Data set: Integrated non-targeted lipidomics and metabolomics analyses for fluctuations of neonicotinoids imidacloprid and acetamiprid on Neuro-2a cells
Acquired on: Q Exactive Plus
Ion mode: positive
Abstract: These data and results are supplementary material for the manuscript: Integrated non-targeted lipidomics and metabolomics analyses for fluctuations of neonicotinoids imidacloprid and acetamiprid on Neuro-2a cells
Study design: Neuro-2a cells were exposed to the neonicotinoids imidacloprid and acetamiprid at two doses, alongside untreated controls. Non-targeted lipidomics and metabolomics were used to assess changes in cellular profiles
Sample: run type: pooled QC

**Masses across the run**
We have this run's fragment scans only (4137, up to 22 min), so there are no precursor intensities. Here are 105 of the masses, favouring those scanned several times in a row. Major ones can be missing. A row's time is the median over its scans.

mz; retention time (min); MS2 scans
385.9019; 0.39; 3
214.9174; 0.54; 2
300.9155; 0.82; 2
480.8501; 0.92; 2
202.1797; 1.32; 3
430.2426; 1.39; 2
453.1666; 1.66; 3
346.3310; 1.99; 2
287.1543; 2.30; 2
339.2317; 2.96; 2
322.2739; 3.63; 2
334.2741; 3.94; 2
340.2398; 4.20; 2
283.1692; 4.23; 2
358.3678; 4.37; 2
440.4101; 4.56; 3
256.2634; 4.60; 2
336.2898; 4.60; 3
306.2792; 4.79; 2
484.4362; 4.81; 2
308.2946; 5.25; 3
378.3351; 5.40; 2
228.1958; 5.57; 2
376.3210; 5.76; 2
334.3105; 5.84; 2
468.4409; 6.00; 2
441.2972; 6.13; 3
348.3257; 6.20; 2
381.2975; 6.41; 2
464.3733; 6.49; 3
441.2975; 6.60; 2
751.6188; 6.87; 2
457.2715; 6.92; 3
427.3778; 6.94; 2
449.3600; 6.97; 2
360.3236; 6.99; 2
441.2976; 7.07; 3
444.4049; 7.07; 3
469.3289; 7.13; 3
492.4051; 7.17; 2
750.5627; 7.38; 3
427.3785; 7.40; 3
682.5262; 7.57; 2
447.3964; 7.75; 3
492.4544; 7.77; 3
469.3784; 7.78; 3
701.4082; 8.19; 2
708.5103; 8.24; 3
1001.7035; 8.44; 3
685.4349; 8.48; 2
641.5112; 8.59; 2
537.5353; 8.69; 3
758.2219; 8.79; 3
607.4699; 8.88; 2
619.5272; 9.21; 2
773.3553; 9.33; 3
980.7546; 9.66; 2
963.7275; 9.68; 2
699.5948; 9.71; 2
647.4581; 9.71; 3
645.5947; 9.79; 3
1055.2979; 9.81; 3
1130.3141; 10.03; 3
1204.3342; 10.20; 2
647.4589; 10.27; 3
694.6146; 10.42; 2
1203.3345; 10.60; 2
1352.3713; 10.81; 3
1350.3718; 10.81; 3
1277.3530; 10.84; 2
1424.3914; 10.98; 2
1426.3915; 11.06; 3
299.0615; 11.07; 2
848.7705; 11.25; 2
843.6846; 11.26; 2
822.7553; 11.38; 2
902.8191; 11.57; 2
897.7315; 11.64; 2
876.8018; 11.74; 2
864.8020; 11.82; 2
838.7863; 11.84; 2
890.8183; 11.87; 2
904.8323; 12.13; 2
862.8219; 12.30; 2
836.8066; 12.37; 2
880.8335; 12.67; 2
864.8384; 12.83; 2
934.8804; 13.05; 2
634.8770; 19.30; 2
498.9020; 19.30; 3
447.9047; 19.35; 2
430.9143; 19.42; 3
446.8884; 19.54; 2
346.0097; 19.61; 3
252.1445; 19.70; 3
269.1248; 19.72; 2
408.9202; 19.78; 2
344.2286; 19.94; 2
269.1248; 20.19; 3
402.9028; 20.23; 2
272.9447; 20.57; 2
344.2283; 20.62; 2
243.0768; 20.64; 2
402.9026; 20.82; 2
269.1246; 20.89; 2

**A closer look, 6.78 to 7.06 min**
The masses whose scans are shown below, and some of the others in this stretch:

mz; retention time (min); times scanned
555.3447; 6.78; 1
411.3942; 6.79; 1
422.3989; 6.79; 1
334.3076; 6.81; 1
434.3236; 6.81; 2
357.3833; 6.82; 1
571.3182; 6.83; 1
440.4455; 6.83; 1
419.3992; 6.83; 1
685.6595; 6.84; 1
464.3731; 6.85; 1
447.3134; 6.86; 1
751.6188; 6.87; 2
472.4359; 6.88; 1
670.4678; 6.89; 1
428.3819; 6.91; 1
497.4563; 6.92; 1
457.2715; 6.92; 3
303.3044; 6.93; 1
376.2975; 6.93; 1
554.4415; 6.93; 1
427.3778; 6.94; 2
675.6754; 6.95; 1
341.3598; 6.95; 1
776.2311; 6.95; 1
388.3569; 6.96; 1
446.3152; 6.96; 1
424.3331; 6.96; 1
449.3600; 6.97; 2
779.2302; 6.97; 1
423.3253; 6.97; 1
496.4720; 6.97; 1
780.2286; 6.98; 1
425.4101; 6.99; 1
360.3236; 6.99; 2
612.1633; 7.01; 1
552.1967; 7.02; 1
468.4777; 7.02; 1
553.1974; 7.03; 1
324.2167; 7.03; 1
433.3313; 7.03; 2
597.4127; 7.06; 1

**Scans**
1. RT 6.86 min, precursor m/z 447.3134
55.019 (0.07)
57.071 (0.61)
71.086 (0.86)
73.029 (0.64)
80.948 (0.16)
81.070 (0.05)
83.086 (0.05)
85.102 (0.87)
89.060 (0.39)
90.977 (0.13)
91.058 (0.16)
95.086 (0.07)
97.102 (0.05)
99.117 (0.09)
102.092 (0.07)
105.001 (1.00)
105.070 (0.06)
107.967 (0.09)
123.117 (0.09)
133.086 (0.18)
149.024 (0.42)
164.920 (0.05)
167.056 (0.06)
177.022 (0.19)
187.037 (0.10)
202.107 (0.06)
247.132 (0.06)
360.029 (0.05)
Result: Likely formula C24H46O5S ([M+H]+, ion C24H47O5S+). Confidence 0.87.
Peaks: m/z 55.019 C3H3O+; m/z 57.071 C4H9+; m/z 71.086 C5H11+; m/z 73.029 C3H5O2+; m/z 81.070 C6H9+; m/z 83.086 C6H11+; m/z 85.102 C6H13+; m/z 91.058 C4H11S+; m/z 95.086 C7H11+; m/z 97.102 C7H13+; m/z 99.117 C7H15+; m/z 105.001 C3H5O2S+; m/z 105.070 C8H9+; m/z 177.022 C6H9O4S+

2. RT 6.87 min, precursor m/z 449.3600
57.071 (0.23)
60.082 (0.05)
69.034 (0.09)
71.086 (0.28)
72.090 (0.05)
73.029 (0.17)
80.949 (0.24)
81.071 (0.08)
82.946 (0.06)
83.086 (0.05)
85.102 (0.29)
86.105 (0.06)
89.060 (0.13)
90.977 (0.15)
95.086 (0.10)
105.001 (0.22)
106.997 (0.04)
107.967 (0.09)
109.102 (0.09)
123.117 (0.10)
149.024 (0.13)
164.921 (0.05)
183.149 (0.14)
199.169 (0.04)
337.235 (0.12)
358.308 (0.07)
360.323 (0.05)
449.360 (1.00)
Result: Best ion formula, uncertain: C26H50NaO4+. Confidence 0.87.
Possible structures for C26H50O4 [M+Na]+ (probability): Dioctyl sebacate, CCCCCCCCOC(=O)CCCCCCCCC(=O)OCCCCCCCC, p=0.13; bis (2ethylhexyl) sebacate, CCCCC(CC)COC(=O)CCCCCCCCC(=O)OCC(CC)CCCC, p=0.09; bis(6-methylheptyl) decanedioate, CC(C)CCCCCOC(=O)CCCCCCCCC(=O)OCCCCCC(C)C, p=0.07; bis(2-methylpropyl) octadecanedioate, CC(C)COC(=O)CCCCCCCCCCCCCCCCC(=O)OCC(C)C, p=0.03; not listed, p=0.68
Peaks: m/z 57.071 C4H9+; m/z 69.034 C4H5O+; m/z 71.086 C5H11+; m/z 73.029 C3H5O2+; m/z 81.071 C6H9+; m/z 83.086 C6H11+; m/z 85.102 C6H13+; m/z 95.086 C7H11+; m/z 109.102 C8H13+; m/z 199.169 C12H23O2+; m/z 337.235 C18H34NaO4+; m/z 449.360 precursor

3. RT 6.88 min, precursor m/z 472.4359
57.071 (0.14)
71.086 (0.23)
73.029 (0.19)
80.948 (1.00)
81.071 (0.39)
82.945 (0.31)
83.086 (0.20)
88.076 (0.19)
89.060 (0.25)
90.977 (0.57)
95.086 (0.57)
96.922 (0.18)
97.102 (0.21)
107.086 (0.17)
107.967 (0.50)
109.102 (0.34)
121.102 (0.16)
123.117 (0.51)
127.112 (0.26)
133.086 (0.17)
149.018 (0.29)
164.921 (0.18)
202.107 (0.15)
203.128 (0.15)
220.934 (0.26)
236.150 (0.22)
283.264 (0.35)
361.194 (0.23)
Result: Small ions: 127.112 C8H15O+, 121.102 C9H13+, 109.102 C8H13+, 107.086 C8H11+, 97.102 C7H13+, 95.086 C7H11+, 89.060 C4H9O2+, 88.076 C4H10NO+, 83.086 C6H11+, 81.071 C6H9+, 73.029 C3H5O2+, 71.086 C5H11+. Commonly read as 89.060 (polyethylene glycol unit), though other structures fit. Formula: undetermined. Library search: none.

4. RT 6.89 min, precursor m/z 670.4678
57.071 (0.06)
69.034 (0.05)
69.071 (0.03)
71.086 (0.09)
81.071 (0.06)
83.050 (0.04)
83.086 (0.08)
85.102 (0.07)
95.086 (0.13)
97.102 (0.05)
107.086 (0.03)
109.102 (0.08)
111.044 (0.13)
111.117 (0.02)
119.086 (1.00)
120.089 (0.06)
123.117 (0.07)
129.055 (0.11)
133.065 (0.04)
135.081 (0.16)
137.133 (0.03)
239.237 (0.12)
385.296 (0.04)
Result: Likely formula C40H60O7 ([M+NH4]+, ion C40H64NO7+). Confidence 0.79.
Peaks: m/z 57.071 C4H9+; m/z 69.034 C4H5O+; m/z 71.086 C5H11+; m/z 81.071 C6H9+; m/z 83.050 C5H7O+; m/z 83.086 C6H11+; m/z 85.102 C6H13+; m/z 95.086 C7H11+; m/z 97.102 C7H13+; m/z 109.102 C8H13+; m/z 111.044 C6H7O2+; m/z 119.086 C9H11+; m/z 129.055 C6H9O3+; m/z 135.081 C9H11O+; m/z 239.237 C16H31O+

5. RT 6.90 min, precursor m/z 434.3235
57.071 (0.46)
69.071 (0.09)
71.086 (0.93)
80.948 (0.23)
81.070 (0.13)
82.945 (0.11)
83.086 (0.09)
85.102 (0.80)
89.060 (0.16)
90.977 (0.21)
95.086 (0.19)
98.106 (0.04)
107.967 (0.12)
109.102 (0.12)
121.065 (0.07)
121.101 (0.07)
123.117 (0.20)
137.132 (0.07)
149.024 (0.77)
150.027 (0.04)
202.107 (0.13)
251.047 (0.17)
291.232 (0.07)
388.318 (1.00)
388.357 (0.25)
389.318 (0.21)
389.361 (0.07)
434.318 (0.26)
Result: Mass differences fit CH2O2 to 388.318. Small ions: 137.132 C10H17+, 121.101 C9H13+, 109.102 C8H13+, 95.086 C7H11+, 89.060 C4H9O2+, 85.102 C6H13+, 83.086 C6H11+, 81.070 C6H9+, 71.086 C5H11+, 69.071 C5H9+, 57.071 C4H9+. Commonly read as 89.060 (polyethylene glycol unit), though other structures fit. Ranked ion formulas (unconfirmed): C24H45NNaO4+ 0.09. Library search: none.

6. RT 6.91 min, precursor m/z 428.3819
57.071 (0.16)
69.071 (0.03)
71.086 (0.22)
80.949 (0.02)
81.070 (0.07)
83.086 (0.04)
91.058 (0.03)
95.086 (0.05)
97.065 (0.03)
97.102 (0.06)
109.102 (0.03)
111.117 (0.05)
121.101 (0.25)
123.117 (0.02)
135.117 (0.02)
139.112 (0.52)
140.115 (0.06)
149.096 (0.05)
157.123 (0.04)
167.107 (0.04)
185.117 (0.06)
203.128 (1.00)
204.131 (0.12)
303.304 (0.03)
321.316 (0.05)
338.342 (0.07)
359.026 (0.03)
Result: Likely formula C26H50O4 ([M+H]+, ion C26H51O4+). Confidence 0.84. Likely class: Fatty Acyls. What was isolated is the M+1 isotope of that ion.

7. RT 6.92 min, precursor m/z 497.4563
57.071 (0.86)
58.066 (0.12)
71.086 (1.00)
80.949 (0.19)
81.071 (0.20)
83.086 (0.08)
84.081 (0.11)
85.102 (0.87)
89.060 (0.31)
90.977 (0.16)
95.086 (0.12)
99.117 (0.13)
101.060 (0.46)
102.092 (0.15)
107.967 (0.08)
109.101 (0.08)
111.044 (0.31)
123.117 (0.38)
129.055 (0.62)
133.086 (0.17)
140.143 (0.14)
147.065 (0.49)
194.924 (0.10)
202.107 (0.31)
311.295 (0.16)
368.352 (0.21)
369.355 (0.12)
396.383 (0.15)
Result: Small ions: 140.143 C9H18N+, 129.055 C6H9O3+, 111.044 C6H7O2+, 109.101 C8H13+, 102.092 C5H12NO+, 101.060 C5H9O2+, 99.117 C7H15+, 95.086 C7H11+, 89.060 C4H9O2+, 85.102 C6H13+, 84.081 C5H10N+, 83.086 C6H11+, 81.071 C6H9+, 71.086 C5H11+, 58.066 C3H8N+, 57.071 C4H9+. Commonly read as 89.060 (polyethylene glycol unit), though other structures fit. Formula: undetermined. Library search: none.

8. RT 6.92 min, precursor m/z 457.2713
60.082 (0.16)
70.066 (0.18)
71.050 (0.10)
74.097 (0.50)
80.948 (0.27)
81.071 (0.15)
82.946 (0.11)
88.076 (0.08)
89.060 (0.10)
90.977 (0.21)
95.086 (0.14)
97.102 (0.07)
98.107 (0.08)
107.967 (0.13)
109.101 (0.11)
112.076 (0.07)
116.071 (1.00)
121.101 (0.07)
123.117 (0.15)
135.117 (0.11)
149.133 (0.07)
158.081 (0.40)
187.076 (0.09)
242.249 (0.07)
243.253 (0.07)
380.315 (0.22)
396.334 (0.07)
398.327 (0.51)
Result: Small ions: 158.081 C7H12NO3+, 149.133 C11H17+, 135.117 C10H15+, 121.101 C9H13+, 116.071 C5H10NO2+, 112.076 C6H10NO+, 109.101 C8H13+, 97.102 C7H13+, 95.086 C7H11+, 89.060 C4H9O2+, 88.076 C4H10NO+, 81.071 C6H9+, 74.097 C4H12N+, 71.050 C4H7O+, 70.066 C4H8N+, 60.082 C3H10N+. Commonly read as 70.066 (proline immonium), though other structures fit. Formula: undetermined. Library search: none.

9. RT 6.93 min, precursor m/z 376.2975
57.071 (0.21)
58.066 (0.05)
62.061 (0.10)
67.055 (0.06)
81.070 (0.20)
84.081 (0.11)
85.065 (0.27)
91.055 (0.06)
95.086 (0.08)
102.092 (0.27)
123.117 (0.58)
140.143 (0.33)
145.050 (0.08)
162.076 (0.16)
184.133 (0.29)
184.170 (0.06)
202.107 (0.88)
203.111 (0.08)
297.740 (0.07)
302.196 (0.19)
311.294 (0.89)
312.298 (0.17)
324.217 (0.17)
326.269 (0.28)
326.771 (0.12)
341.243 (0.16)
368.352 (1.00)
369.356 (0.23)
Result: Composition C22H43KNO+; not identified further. Another ion of the same compound would help confirm this. Much of the strong signal is not assigned to this ion.

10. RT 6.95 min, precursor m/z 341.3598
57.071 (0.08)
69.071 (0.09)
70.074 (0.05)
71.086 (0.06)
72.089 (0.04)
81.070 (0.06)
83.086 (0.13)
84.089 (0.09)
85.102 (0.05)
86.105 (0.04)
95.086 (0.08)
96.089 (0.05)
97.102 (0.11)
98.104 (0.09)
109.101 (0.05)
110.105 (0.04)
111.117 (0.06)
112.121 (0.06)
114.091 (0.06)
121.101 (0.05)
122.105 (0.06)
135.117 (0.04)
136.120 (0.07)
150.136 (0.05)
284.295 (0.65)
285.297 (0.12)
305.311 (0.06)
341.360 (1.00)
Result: Small ions: 135.117 C10H15+, 121.101 C9H13+, 114.091 C6H12NO+, 111.117 C8H15+, 109.101 C8H13+, 97.102 C7H13+, 95.086 C7H11+, 85.102 C6H13+, 83.086 C6H11+, 81.070 C6H9+, 71.086 C5H11+, 69.071 C5H9+, 57.071 C4H9+. Formula: undetermined. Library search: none.

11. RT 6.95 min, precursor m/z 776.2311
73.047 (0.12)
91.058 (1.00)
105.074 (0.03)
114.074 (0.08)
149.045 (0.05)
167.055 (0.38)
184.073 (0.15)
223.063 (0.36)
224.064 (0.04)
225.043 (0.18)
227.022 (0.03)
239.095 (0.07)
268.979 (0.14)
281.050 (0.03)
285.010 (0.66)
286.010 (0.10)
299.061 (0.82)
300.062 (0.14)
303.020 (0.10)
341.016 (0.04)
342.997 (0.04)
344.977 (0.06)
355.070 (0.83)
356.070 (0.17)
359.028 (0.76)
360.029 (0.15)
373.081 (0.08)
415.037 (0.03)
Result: Likely siloxane background ion. Confidence 0.95.

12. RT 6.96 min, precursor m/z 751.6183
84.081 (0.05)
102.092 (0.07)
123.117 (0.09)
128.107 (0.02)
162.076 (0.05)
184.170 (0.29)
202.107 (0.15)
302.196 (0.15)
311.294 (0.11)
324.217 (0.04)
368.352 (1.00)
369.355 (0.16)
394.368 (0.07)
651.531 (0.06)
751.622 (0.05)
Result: Small ions: 102.092 C5H12NO+, 84.081 C5H10N+. Ranked ion formulas (unconfirmed): C44H83N2O7+ 0.31. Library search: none.

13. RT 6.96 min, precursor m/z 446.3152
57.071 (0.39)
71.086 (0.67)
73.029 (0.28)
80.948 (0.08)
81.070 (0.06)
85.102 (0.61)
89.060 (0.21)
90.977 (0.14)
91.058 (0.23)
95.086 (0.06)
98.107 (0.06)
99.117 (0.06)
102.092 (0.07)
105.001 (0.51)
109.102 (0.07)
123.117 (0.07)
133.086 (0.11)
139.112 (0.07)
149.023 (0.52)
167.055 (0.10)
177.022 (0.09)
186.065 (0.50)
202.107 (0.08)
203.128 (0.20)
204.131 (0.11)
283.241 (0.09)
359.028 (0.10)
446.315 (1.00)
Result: Small ions: 133.086 C6H13O3+, 109.102 C8H13+, 102.092 C5H12NO+, 99.117 C7H15+, 95.086 C7H11+, 89.060 C4H9O2+, 85.102 C6H13+, 81.070 C6H9+, 73.029 C3H5O2+, 71.086 C5H11+, 57.071 C4H9+. Commonly read as 133.086 (polyethylene glycol unit), 89.060 (polyethylene glycol unit), though other structures fit. Formula: undetermined. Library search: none.

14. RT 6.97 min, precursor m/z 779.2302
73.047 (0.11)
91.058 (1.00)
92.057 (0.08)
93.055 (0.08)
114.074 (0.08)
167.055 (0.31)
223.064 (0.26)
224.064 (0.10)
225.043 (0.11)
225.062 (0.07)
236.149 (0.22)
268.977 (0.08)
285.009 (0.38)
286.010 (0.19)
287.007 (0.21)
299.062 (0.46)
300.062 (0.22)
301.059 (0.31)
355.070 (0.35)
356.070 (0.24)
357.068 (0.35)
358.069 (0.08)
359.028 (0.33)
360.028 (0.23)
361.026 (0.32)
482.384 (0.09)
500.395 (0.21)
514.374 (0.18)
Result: Small ions: 93.055 C3H9O3+. Formula: undetermined. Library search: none.

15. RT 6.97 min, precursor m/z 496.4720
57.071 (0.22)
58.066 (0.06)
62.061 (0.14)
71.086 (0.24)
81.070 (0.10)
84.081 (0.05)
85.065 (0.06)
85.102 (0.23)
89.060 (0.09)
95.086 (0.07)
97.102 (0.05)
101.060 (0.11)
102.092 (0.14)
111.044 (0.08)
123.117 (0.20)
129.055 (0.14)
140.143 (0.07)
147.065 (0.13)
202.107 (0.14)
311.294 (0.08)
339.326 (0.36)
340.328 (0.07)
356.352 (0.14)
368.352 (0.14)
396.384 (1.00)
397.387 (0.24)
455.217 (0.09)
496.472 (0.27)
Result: Best ion formula, uncertain: C31H62NO3+. Confidence 0.88.
Possible structures for C31H61NO3 [M+H]+ (probability): CCCCCCCCCCCCCCCCCCCC(=O)OCCN1C(C)(C)CC(O)CC1(C)C (in silico), p=0.14; not listed, p=0.86
Peaks: m/z 57.071 C4H9+; m/z 58.066 C3H8N+; m/z 62.061 C2H8NO+; m/z 71.086 C5H11+; m/z 81.070 C6H9+; m/z 84.081 C5H10N+; m/z 85.065 C5H9O+; m/z 85.102 C6H13+; m/z 95.086 C7H11+; m/z 97.102 C7H13+; m/z 101.060 C5H9O2+; m/z 102.092 C5H12NO+; m/z 111.044 C6H7O2+; m/z 129.055 C6H9O3+; m/z 140.143 C9H18N+; m/z 311.294 C20H39O2+; m/z 339.326 C22H43O2+; m/z 356.352 C22H46NO2+; m/z 368.352 C23H46NO2+; m/z 396.384 C25H50NO2+; m/z 496.472 precursor

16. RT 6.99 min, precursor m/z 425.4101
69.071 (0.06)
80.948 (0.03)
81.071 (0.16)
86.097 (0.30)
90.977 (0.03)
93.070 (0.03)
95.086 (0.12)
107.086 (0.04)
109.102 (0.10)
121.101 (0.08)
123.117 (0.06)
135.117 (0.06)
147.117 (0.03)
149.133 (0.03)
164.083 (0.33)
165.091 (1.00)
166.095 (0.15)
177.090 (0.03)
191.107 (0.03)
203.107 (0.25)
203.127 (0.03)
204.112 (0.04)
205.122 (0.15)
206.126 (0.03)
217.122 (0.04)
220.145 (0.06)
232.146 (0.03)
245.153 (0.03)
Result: Ranked ion formulas (unconfirmed): C26H53N2O2+ 0.70. Top candidate: [M+H]+ of C26H52N2O2. Under C26H53N2O2+: peaks explained: 165.091 C10H13O2+, 135.117 C10H15+, 121.101 C9H13+, 109.102 C8H13+, 107.086 C8H11+, 95.086 C7H11+, 86.097 C5H12N+, 81.071 C6H9+, 69.071 C5H9+. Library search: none.

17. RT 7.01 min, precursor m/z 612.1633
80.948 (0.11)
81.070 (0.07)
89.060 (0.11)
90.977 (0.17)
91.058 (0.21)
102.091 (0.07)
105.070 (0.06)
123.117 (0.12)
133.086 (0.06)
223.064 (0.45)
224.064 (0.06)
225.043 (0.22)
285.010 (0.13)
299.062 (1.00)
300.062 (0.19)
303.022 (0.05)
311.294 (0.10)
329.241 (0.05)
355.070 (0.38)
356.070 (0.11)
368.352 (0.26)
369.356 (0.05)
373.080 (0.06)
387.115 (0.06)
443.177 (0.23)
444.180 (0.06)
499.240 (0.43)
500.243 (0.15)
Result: Likely siloxane background ion. Confidence 0.95.

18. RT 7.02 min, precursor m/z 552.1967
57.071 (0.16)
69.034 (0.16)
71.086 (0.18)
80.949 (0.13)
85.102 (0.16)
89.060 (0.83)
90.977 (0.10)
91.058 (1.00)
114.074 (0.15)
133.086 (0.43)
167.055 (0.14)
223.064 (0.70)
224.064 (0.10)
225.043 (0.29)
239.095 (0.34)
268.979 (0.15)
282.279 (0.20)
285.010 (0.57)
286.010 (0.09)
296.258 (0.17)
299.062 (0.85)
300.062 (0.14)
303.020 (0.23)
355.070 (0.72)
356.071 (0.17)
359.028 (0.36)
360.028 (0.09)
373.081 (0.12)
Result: Small ions: 133.086 C6H13O3+, 89.060 C4H9O2+, 85.102 C6H13+, 71.086 C5H11+, 69.034 C4H5O+, 57.071 C4H9+. Commonly read as 133.086 (polyethylene glycol unit), 89.060 (polyethylene glycol unit), though other structures fit. Formula: undetermined. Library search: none.

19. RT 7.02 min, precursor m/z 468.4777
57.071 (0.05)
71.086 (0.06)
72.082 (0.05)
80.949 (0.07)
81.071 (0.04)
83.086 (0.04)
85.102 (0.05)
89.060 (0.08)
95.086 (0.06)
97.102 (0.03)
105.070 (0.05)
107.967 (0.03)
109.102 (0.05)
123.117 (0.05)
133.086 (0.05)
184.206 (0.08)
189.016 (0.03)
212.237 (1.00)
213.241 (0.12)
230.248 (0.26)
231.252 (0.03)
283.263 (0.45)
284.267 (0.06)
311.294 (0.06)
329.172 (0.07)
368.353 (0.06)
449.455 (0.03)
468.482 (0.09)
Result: Ranked ion formulas (unconfirmed): C30H62NO2+ 0.83. Top candidate: [M+H]+ of C30H61NO2. Under C30H62NO2+: fragments: 368.353 C23H46NO2+, 311.294 C20H39O2+, 283.263 C18H35O2+, 230.248 C14H32NO+, 212.237 C14H30N+, 184.206 C12H26N+, 109.102 C8H13+, 105.070 C8H9+, 95.086 C7H11+, 85.102 C6H13+, 83.086 C6H11+, 81.071 C6H9+, 72.082 C4H10N+, 71.086 C5H11+, 57.071 C4H9+. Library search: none.

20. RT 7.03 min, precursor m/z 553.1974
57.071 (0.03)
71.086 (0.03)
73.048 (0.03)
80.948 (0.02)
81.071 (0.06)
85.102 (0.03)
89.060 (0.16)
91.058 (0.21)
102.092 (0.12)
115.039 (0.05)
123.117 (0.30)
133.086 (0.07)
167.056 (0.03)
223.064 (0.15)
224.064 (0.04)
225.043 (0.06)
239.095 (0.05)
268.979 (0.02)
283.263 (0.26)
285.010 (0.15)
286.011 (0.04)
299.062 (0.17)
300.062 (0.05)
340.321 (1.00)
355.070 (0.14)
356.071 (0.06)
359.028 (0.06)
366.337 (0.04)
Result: Small ions: 102.092 C5H12NO+, 89.060 C4H9O2+, 81.071 C6H9+. Commonly read as 89.060 (polyethylene glycol unit), though other structures fit. Formula: undetermined. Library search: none.

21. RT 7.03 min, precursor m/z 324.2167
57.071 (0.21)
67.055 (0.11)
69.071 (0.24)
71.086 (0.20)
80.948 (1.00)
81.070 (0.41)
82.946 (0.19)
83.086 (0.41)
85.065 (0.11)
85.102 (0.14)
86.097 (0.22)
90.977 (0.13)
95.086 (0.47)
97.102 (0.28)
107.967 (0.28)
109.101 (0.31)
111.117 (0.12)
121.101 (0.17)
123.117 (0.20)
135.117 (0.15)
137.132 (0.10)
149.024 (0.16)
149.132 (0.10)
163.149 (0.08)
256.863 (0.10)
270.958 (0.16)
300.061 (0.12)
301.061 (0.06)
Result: Best ion formula, uncertain: C18H30NO4+. Confidence 0.60.
Peaks: m/z 57.071 C4H9+; m/z 67.055 C5H7+; m/z 69.071 C5H9+; m/z 71.086 C5H11+; m/z 81.070 C6H9+; m/z 83.086 C6H11+; m/z 85.065 C5H9O+; m/z 85.102 C6H13+; m/z 95.086 C7H11+; m/z 97.102 C7H13+; m/z 109.101 C8H13+; m/z 111.117 C8H15+; m/z 121.101 C9H13+; m/z 135.117 C10H15+; m/z 137.132 C10H17+; m/z 149.024 C8H5O3+; m/z 149.132 C11H17+; m/z 163.149 C12H19+

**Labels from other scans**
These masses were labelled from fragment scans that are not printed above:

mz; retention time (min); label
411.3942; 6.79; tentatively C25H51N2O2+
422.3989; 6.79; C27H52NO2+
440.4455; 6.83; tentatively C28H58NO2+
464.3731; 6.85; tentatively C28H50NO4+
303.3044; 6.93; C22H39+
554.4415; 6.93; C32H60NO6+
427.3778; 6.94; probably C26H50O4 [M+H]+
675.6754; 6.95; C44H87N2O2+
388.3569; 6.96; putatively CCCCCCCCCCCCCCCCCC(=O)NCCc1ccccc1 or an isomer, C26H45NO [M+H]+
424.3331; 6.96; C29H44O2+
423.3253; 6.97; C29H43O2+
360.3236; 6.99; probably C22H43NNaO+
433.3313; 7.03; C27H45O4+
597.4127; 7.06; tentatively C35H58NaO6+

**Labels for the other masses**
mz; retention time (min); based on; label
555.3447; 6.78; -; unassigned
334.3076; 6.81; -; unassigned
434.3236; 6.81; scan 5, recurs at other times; unassigned (perhaps background, or a peak's tail)
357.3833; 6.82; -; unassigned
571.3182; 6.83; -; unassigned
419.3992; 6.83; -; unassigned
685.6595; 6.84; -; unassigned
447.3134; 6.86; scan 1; probably C24H46O5S [M+H]+
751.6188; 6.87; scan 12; unassigned
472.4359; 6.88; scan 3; unassigned
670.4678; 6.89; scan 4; probably C40H60O7 [M+NH4]+
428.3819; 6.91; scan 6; perhaps an isotope peak of C26H51O4+
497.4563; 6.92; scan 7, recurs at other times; unassigned (perhaps background, or a peak's tail)
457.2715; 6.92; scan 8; unassigned
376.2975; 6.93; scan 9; probably C22H43KNO+ (the spectrum may be mixed)
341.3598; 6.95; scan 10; unassigned
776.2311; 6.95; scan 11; probably a siloxane background ion
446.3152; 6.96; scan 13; unassigned
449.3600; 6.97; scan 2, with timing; probably [M+Na]+ of the molecule that gives 427.3778 (C26H50O4)
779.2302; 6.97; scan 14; unassigned
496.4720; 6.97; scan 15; tentatively C31H62NO3+
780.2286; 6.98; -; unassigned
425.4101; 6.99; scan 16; unassigned
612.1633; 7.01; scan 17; probably a siloxane background ion
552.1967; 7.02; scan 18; unassigned
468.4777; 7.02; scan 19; unassigned
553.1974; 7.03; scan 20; unassigned
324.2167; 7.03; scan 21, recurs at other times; tentatively C18H30NO4+ (perhaps background, or a peak's tail)

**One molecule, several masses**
- At 6.94 min, 2 masses probably come from one molecule, C26H50O4: 427.3778 [M+H]+ and 449.3600 [M+Na]+.